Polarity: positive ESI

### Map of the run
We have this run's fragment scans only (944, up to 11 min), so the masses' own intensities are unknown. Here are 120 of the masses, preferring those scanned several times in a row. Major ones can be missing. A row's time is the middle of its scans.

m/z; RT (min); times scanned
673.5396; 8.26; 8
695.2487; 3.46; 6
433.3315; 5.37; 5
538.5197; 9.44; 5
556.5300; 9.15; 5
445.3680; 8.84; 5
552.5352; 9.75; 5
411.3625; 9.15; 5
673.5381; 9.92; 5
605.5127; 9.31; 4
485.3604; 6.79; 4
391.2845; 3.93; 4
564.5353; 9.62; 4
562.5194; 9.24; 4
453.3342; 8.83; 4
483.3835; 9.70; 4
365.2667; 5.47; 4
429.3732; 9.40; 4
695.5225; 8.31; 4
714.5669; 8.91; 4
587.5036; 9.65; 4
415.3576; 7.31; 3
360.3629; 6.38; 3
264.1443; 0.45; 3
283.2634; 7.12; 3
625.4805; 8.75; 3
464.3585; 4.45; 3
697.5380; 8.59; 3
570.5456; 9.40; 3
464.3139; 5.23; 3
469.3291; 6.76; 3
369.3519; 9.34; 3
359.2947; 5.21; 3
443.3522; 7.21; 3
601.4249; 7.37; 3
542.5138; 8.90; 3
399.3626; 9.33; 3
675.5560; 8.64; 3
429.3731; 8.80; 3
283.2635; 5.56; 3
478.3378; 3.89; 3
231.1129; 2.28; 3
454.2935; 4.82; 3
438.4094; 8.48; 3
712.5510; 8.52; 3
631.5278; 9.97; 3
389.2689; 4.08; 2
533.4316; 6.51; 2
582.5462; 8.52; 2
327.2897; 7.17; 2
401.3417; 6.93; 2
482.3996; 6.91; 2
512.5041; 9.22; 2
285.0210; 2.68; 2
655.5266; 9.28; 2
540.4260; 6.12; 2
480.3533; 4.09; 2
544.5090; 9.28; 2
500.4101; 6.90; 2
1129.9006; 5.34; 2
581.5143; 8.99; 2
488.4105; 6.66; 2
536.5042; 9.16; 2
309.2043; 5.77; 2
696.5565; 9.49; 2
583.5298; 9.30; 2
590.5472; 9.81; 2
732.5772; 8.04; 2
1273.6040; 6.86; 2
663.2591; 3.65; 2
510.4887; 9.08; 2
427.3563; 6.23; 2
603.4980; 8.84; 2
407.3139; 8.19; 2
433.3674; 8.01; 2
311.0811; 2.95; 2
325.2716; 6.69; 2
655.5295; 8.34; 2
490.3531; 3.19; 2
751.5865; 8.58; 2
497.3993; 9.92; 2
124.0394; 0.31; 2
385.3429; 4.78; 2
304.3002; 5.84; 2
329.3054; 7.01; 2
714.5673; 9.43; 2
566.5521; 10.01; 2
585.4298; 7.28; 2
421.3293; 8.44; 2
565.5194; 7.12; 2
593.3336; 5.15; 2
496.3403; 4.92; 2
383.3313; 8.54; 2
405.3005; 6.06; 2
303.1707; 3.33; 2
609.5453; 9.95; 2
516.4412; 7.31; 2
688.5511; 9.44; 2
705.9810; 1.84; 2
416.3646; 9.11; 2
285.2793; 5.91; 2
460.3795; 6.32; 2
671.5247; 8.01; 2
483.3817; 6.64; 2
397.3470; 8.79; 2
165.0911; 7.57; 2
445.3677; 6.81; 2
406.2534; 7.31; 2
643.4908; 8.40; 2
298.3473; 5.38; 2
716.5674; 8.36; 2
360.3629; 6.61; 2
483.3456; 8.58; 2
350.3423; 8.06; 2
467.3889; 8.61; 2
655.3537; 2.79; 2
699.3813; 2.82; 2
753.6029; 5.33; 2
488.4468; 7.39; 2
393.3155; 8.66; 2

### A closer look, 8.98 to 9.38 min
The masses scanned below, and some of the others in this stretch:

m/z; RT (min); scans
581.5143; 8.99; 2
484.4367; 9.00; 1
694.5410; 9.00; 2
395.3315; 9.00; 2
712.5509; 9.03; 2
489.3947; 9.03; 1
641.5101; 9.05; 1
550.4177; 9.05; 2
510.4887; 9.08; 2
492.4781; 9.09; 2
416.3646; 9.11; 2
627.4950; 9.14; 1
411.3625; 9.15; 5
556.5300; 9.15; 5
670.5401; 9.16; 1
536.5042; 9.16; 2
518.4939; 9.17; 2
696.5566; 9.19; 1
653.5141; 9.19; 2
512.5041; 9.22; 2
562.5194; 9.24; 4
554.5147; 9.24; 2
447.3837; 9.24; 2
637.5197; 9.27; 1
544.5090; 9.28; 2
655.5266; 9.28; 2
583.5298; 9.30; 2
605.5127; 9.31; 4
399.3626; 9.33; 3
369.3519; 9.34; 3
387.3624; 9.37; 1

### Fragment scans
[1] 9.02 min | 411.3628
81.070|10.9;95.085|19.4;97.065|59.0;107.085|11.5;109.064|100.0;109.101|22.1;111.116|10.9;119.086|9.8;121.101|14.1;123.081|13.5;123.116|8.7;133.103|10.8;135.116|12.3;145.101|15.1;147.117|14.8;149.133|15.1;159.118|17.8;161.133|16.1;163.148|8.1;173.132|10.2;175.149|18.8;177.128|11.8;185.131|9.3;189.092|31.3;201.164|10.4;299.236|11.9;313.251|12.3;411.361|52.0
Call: C29H47O+; most likely C29H46O as [M+H]+. No structure assigned. Likely class: Steroids and steroid derivatives.
Ranked candidates for C29H46O [M+H]+:
- Stigmasta-4,22-dien-3-one, CCC(C=CC(C)C1CCC2C3CCC4=CC(=O)CCC4(C)C3CCC12C)C(C)C: 21%
- C=C(CCC(C)C1CCC2C3CCC4=CC(=O)CCC4(C)C3CCC12C)C(C)CC: 3%
- something else: 76%
Fragment ions:
- 81.070 = C6H9+
- 95.085 = C7H11+
- 97.065 = C6H9O+
- 107.085 = C8H11+
- 109.064 = C7H9O+
- 109.101 = C8H13+
- 111.116 = C8H15+
- 119.086 = C9H11+
- 121.101 = C9H13+
- 123.081 = C8H11O+
- 123.116 = C9H15+
- 135.116 = C10H15+
- 145.101 = C11H13+
- 147.117 = C11H15+
- 149.133 = C11H17+
- 159.118 = C12H15+
- 161.133 = C12H17+
- 163.148 = C12H19+
- 173.132 = C13H17+
- 175.149 = C13H19+
- 177.128 = C12H17O+
- 201.164 = C15H21+
- 299.236 = C21H31O+
- 411.361 = C29H47O+ (precursor)

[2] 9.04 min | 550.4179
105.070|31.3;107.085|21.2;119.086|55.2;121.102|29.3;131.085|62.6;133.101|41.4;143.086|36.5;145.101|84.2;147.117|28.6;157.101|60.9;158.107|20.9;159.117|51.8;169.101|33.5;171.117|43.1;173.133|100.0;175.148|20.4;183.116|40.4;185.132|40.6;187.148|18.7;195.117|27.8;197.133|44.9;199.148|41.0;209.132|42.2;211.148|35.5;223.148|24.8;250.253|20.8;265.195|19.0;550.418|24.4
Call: Fragments with one fitting formula: 173.133 C13H17+, 171.117 C13H15+, 169.101 C13H13+, 159.117 C12H15+, 157.101 C12H13+, 147.117 C11H15+, 145.101 C11H13+, 143.086 C11H11+, 133.101 C10H13+, 131.085 C10H11+, 121.102 C9H13+, 119.086 C9H11+, 107.085 C8H11+, 105.070 C8H9+.

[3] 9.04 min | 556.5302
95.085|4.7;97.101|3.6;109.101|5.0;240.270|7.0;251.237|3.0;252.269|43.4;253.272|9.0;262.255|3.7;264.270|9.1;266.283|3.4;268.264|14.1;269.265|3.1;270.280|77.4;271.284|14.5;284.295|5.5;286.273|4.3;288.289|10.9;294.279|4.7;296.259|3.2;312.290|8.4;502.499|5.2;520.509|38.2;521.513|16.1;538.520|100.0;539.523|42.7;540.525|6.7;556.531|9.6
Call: C34H70NO4+; most likely C34H69NO4 as [M+H]+. No structure assigned.
Fragment ions:
- 95.085 = C7H11+
- 109.101 = C8H13+
- 240.270 = C16H34N+
- 252.269 = C17H34N+
- 268.264 = C17H34NO+
- 270.280 = C17H36NO+
- 284.295 = C18H38NO+
- 286.273 = C17H36NO2+
- 288.289 = C17H38NO2+
- 294.279 = C19H36NO+
- 312.290 = C19H38NO2+
- 502.499 = C34H64NO+
- 520.509 = C34H66NO2+
- 538.520 = C34H68NO3+
- 556.531 = C34H70NO4+ (precursor)

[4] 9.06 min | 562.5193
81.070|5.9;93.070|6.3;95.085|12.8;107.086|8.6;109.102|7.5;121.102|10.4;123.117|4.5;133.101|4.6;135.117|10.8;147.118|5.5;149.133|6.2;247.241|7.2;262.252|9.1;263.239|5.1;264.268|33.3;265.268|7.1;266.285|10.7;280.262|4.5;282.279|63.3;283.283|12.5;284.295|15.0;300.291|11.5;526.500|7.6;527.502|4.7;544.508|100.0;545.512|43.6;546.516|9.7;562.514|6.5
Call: Lipid: Cer 18:1;O2/18:2 (C36H67NO3, [M+H]+).
Fragment ions:
- 81.070 = C6H9+
- 93.070 = C7H9+
- 95.085 = C7H11+
- 107.086 = C8H11+
- 109.102 = C8H13+
- 121.102 = C9H13+
- 123.117 = C9H15+
- 133.101 = C10H13+
- 135.117 = C10H15+
- 147.118 = C11H15+
- 149.133 = C11H17+
- 247.241 = C18H31+
- 262.252 = C18H32N+
- 264.268 = C18H34N+
- 266.285 = C18H36N+
- 282.279 = C18H36NO+
- 284.295 = C18H38NO+
- 544.508 = C36H66NO2+
- 562.514 = C36H68NO3+ (precursor)

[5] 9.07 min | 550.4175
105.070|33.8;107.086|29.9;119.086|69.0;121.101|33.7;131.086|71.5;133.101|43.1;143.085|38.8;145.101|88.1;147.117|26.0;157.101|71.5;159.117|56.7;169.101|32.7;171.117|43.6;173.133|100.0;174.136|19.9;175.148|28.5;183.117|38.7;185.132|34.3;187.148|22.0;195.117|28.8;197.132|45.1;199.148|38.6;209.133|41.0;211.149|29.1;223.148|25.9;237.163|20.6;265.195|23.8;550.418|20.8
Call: Fragments with one fitting formula: 173.133 C13H17+, 171.117 C13H15+, 169.101 C13H13+, 159.117 C12H15+, 157.101 C12H13+, 147.117 C11H15+, 145.101 C11H13+, 143.085 C11H11+, 133.101 C10H13+, 131.086 C10H11+, 121.101 C9H13+, 119.086 C9H11+, 107.086 C8H11+, 105.070 C8H9+.

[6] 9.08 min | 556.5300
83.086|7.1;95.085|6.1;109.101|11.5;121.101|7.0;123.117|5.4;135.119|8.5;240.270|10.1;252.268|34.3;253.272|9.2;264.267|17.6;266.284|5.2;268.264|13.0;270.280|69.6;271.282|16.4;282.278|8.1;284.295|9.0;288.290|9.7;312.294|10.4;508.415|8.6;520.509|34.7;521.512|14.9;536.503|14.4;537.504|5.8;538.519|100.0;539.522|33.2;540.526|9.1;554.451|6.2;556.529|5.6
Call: C34H70NO4+; most likely C34H69NO4 as [M+H]+. No structure assigned. Likely class: Sphingolipids.
Fragment ions:
- 83.086 = C6H11+
- 95.085 = C7H11+
- 109.101 = C8H13+
- 121.101 = C9H13+
- 123.117 = C9H15+
- 252.268 = C17H34N+
- 266.284 = C18H36N+
- 268.264 = C17H34NO+
- 270.280 = C17H36NO+
- 284.295 = C18H38NO+
- 288.290 = C17H38NO2+
- 520.509 = C34H66NO2+
- 538.519 = C34H68NO3+
- 556.529 = C34H70NO4+ (precursor)

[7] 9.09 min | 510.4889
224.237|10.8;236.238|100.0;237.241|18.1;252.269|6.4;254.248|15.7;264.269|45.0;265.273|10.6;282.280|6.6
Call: Level 3: Cer 32:1;O2 | C32H63NO3 | [M+H]+.
Fragment ions:
- 224.237 = C15H30N+
- 236.238 = C16H30N+
- 252.269 = C17H34N+
- 254.248 = C16H32NO+
- 264.269 = C18H34N+
- 282.280 = C18H36NO+

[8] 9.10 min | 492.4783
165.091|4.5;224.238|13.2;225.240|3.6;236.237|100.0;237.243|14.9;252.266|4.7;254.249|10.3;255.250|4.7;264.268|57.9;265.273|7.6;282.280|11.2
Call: Elutes with scan 7, and the two masses fit one molecule, C32H63NO3, as [M+H]+ there and [M+H-H2O]+ here. Lipid: Cer 32:1;O2 (C32H63NO3, [M+H-H2O]+).
Fragment ions:
- 165.091 = C10H13O2+
- 224.238 = C15H30N+
- 236.237 = C16H30N+
- 264.268 = C18H34N+
- 282.280 = C18H36NO+

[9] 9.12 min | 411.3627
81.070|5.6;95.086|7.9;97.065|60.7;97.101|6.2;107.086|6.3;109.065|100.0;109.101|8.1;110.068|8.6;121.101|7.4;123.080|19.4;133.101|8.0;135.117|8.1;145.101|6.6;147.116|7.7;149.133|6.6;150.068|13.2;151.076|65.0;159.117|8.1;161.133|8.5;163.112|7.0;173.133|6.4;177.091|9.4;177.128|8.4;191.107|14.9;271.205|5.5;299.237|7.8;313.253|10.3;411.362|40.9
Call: C29H47O+; most likely C29H46O as [M+H]+. No structure assigned. This scan alone may not settle the call.
Ranked candidates for C29H46O [M+H]+:
- Stigmasta-4,22-dien-3-one, CCC(C=CC(C)C1CCC2C3CCC4=CC(=O)CCC4(C)C3CCC12C)C(C)C: 17%
- something else: 83%
Fragment ions:
- 81.070 = C6H9+
- 95.086 = C7H11+
- 97.065 = C6H9O+
- 97.101 = C7H13+
- 107.086 = C8H11+
- 109.065 = C7H9O+
- 109.101 = C8H13+
- 121.101 = C9H13+
- 123.080 = C8H11O+
- 133.101 = C10H13+
- 135.117 = C10H15+
- 145.101 = C11H13+
- 147.116 = C11H15+
- 149.133 = C11H17+
- 159.117 = C12H15+
- 161.133 = C12H17+
- 163.112 = C11H15O+
- 173.133 = C13H17+
- 177.128 = C12H17O+
- 271.205 = C19H27O+
- 299.237 = C21H31O+
- 313.253 = C22H33O+
- 411.362 = C29H47O+ (precursor)

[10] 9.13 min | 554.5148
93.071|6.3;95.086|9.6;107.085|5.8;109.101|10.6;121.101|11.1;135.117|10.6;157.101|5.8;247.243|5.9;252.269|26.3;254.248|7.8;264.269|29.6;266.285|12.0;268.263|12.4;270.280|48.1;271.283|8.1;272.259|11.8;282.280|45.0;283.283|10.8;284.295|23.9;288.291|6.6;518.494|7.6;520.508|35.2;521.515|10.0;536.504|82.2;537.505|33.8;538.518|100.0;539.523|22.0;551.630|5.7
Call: Ion formula C34H68NO4+; adduct and structure open.
Fragment ions:
- 93.071 = C7H9+
- 95.086 = C7H11+
- 107.085 = C8H11+
- 109.101 = C8H13+
- 121.101 = C9H13+
- 135.117 = C10H15+
- 157.101 = C12H13+
- 247.243 = C18H31+
- 252.269 = C17H34N+
- 254.248 = C16H32NO+
- 264.269 = C18H34N+
- 266.285 = C18H36N+
- 268.263 = C17H34NO+
- 270.280 = C17H36NO+
- 272.259 = C16H34NO2+
- 282.280 = C18H36NO+
- 284.295 = C18H38NO+
- 518.494 = C34H64NO2+
- 536.504 = C34H66NO3+

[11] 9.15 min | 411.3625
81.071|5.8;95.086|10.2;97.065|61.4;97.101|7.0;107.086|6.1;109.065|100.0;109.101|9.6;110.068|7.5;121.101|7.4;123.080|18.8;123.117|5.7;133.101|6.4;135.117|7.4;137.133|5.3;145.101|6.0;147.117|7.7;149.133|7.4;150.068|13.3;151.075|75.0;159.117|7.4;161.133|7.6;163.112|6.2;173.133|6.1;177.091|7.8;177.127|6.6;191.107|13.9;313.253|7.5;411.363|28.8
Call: Ion formula probably C29H47O+. This scan alone may not settle the call.
Ranked candidates for C29H46O [M+H]+:
- Stigmasta-4,22-dien-3-one, CCC(C=CC(C)C1CCC2C3CCC4=CC(=O)CCC4(C)C3CCC12C)C(C)C: 13%
- C=C(CCC(C)C1CCC2C3CCC4=CC(=O)CCC4(C)C3CCC12C)C(C)(C)C: 6%
- C=C(C)C(C)(C)CCC(C)C1CCC2C3CCC4=CC(=O)CCC4(C)C3CCC12C: 4%
- C=C(CCC(C)C1CCC2C3CCC4=CC(=O)CCC4(C)C3CCC12C)C(C)CC: 3%
- something else: 74%
Fragment ions:
- 81.071 = C6H9+
- 95.086 = C7H11+
- 97.065 = C6H9O+
- 97.101 = C7H13+
- 107.086 = C8H11+
- 109.065 = C7H9O+
- 109.101 = C8H13+
- 121.101 = C9H13+
- 123.080 = C8H11O+
- 123.117 = C9H15+
- 133.101 = C10H13+
- 135.117 = C10H15+
- 137.133 = C10H17+
- 145.101 = C11H13+
- 147.117 = C11H15+
- 149.133 = C11H17+
- 159.117 = C12H15+
- 161.133 = C12H17+
- 163.112 = C11H15O+
- 173.133 = C13H17+
- 177.127 = C12H17O+
- 313.253 = C22H33O+
- 411.363 = C29H47O+ (precursor)

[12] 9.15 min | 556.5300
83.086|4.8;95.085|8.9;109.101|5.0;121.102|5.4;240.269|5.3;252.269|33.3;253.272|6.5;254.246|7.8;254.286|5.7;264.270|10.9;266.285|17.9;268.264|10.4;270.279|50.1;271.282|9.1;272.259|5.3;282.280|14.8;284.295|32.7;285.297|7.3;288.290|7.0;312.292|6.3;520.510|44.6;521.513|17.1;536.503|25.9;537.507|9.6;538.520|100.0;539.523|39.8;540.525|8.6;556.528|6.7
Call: C34H70NO4+; most likely C34H69NO4 as [M+H]+. No structure assigned. Likely class: Sphingolipids.
Fragment ions:
- 83.086 = C6H11+
- 95.085 = C7H11+
- 109.101 = C8H13+
- 121.102 = C9H13+
- 240.269 = C16H34N+
- 252.269 = C17H34N+
- 266.285 = C18H36N+
- 268.264 = C17H34NO+
- 270.279 = C17H36NO+
- 272.259 = C16H34NO2+
- 282.280 = C18H36NO+
- 284.295 = C18H38NO+
- 288.290 = C17H38NO2+
- 520.510 = C34H66NO2+
- 538.520 = C34H68NO3+
- 556.528 = C34H70NO4+ (precursor)

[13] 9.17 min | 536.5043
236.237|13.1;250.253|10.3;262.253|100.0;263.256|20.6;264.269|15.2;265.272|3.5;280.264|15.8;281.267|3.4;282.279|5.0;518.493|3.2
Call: Ion formula C34H66NO3+; adduct and structure open.
Fragment ions:
- 236.237 = C16H30N+
- 250.253 = C17H32N+
- 262.253 = C18H32N+
- 264.269 = C18H34N+
- 280.264 = C18H34NO+
- 282.279 = C18H36NO+

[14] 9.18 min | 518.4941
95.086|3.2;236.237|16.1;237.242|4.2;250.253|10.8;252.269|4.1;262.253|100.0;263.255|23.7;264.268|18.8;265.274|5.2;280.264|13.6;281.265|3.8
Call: Ion formula C34H64NO2+; adduct and structure open. May be an in-source fragment.
Fragment ions:
- 236.237 = C16H30N+
- 250.253 = C17H32N+
- 252.269 = C17H34N+
- 262.253 = C18H32N+
- 280.264 = C18H34NO+

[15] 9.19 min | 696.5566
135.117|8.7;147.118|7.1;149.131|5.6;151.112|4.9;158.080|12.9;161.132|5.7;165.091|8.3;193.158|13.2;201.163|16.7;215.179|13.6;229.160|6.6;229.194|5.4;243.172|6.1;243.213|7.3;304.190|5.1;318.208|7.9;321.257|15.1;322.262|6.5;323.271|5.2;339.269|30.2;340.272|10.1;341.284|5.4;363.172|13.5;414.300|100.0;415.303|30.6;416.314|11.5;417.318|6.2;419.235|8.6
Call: Ion formula probably C44H74NO5+.
Fragment ions:
- 135.117 = C10H15+
- 147.118 = C11H15+
- 151.112 = C10H15O+
- 161.132 = C12H17+
- 165.091 = C10H13O2+
- 193.158 = C13H21O+
- 201.163 = C15H21+
- 215.179 = C16H23+
- 304.190 = C18H26NO3+
- 321.257 = C24H33+
- 339.269 = C24H35O+
- 341.284 = C24H37O+
- 414.300 = C26H40NO3+

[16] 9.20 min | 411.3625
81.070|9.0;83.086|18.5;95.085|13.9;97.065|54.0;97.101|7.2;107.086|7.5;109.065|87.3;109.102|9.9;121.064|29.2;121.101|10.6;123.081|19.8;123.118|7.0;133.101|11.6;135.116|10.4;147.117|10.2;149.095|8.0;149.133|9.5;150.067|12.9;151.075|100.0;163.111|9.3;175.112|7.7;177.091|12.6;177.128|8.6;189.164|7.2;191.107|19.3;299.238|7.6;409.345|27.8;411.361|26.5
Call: Ion formula C29H47O+; adduct and structure open. This scan alone may not settle the call.
Ranked candidates for C29H46O [M+H]+:
- Stigmasta-4,22-dien-3-one, CCC(C=CC(C)C1CCC2C3CCC4=CC(=O)CCC4(C)C3CCC12C)C(C)C: 40%
- something else: 60%
Fragment ions:
- 81.070 = C6H9+
- 83.086 = C6H11+
- 95.085 = C7H11+
- 97.065 = C6H9O+
- 97.101 = C7H13+
- 107.086 = C8H11+
- 109.065 = C7H9O+
- 109.102 = C8H13+
- 121.064 = C8H9O+
- 121.101 = C9H13+
- 123.081 = C8H11O+
- 123.118 = C9H15+
- 133.101 = C10H13+
- 135.116 = C10H15+
- 147.117 = C11H15+
- 149.095 = C10H13O+
- 149.133 = C11H17+
- 163.111 = C11H15O+
- 175.112 = C12H15O+
- 177.128 = C12H17O+
- 189.164 = C14H21+
- 299.238 = C21H31O+
- 411.361 = C29H47O+ (precursor)

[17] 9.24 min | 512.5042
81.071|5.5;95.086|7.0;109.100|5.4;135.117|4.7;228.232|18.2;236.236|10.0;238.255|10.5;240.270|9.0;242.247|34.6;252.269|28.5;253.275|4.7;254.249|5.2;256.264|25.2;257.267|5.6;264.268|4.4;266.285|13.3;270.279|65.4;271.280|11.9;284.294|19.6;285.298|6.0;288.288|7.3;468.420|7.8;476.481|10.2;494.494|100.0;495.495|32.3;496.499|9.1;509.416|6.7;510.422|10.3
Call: C32H66NO3+; most likely C32H65NO3 as [M+H]+. No structure assigned.
Fragment ions:
- 81.071 = C6H9+
- 95.086 = C7H11+
- 135.117 = C10H15+
- 228.232 = C14H30NO+
- 242.247 = C15H32NO+
- 252.269 = C17H34N+
- 256.264 = C16H34NO+
- 264.268 = C18H34N+
- 266.285 = C18H36N+
- 270.279 = C17H36NO+
- 494.494 = C32H64NO2+

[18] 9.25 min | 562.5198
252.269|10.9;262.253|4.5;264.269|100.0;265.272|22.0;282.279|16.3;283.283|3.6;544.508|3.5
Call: The fragments point to ceramide: Cer 18:1;O2/18:2, C36H67NO3, [M+H]+.
Fragment ions:
- 252.269 = C17H34N+
- 262.253 = C18H32N+
- 264.269 = C18H34N+
- 282.279 = C18H36NO+

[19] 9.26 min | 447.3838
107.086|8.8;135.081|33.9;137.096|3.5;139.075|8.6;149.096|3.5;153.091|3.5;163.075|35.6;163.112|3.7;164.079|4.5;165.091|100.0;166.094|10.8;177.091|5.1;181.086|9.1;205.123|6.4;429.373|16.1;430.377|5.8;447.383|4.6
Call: Ion formula C29H51O3+; adduct and structure open.
Fragment ions:
- 107.086 = C8H11+
- 135.081 = C9H11O+
- 139.075 = C8H11O2+
- 163.075 = C10H11O2+
- 165.091 = C10H13O2+
- 177.091 = C11H13O2+
- 181.086 = C10H13O3+
- 205.123 = C13H17O2+
- 429.373 = C29H49O2+
- 447.383 = C29H51O3+ (precursor)

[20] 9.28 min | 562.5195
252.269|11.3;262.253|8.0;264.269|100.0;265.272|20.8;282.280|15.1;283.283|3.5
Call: Cer 18:1;O2/18:2, C36H67NO3, [M+H]+; ceramide by its class-specific fragments.
Fragment ions:
- 252.269 = C17H34N+
- 262.253 = C18H32N+
- 264.269 = C18H34N+
- 282.280 = C18H36NO+

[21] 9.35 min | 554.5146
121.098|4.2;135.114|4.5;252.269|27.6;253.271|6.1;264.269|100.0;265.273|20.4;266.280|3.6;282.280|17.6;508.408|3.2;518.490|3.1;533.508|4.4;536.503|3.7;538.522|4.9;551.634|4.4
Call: C34H68NO4+; most likely C34H67NO4 as [M+H]+. No structure assigned.
Fragment ions:
- 252.269 = C17H34N+
- 264.269 = C18H34N+

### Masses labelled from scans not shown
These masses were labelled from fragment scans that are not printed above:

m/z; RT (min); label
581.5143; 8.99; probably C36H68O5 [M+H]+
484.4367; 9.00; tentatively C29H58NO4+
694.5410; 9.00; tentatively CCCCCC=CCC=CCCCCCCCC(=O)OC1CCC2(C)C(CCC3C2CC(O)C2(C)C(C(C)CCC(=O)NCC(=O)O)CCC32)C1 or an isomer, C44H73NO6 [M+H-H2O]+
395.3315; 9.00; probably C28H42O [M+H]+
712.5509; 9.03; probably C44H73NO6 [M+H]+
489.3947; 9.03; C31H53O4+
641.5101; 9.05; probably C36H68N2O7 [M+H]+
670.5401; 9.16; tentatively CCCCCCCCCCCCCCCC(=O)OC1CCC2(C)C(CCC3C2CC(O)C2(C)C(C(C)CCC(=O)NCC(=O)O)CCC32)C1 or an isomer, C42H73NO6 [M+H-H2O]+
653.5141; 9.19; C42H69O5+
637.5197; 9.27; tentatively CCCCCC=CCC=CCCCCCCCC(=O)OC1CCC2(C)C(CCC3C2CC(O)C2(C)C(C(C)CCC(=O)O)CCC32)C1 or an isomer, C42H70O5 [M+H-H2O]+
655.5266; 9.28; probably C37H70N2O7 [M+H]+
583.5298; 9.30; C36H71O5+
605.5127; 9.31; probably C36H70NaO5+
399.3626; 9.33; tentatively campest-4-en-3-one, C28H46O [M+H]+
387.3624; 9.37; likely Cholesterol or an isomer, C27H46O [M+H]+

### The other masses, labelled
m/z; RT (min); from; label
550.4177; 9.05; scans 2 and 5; no label
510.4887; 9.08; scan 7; Cer 32:1;O2, C32H63NO3 [M+H]+
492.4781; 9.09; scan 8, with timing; probably [M+H-H2O]+ of the molecule that gives 510.4887 (Cer 32:1;O2)
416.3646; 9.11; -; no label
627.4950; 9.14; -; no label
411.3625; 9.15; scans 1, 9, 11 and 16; probably C29H46O [M+H]+
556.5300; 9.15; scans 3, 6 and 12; probably C34H69NO4 [M+H]+
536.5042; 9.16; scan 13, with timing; probably [M+H-H2O]+ of the molecule that gives 554.5147 (C34H67NO4)
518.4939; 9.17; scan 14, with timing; probably [M+H-2H2O]+ of the molecule that gives 554.5147 (C34H67NO4)
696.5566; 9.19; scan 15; tentatively C44H74NO5+
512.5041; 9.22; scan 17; probably C32H65NO3 [M+H]+
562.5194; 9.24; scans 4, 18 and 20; Cer 18:1;O2/18:2, C36H67NO3 [M+H]+
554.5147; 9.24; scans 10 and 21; probably C34H67NO4 [M+H]+
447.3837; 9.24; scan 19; C29H51O3+
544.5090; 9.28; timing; probably [M+H-H2O]+ of the molecule that gives 562.5194 (Cer 18:1;O2/18:2)
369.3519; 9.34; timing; probably [M+H-H2O]+ of the molecule that gives 387.3624 (likely Cholesterol or an isomer)

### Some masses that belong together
- At 9.08 min, 2 masses probably come from one molecule, Cer 32:1;O2 (C32H63NO3): 510.4887 [M+H]+ and 492.4781 [M+H-H2O]+.
- At 9.24 min, 2 masses probably come from one molecule, Cer 18:1;O2/18:2 (C36H67NO3): 562.5194 [M+H]+ and 544.5090 [M+H-H2O]+.
- At 9.24 min, 3 masses probably come from one molecule, C34H67NO4: 554.5147 [M+H]+, 536.5042 [M+H-H2O]+ and 518.4939 [M+H-2H2O]+.
- At 9.37 min, 2 masses probably come from one molecule, likely Cholesterol or an isomer (C27H46O): 387.3624 [M+H]+ and 369.3519 [M+H-H2O]+.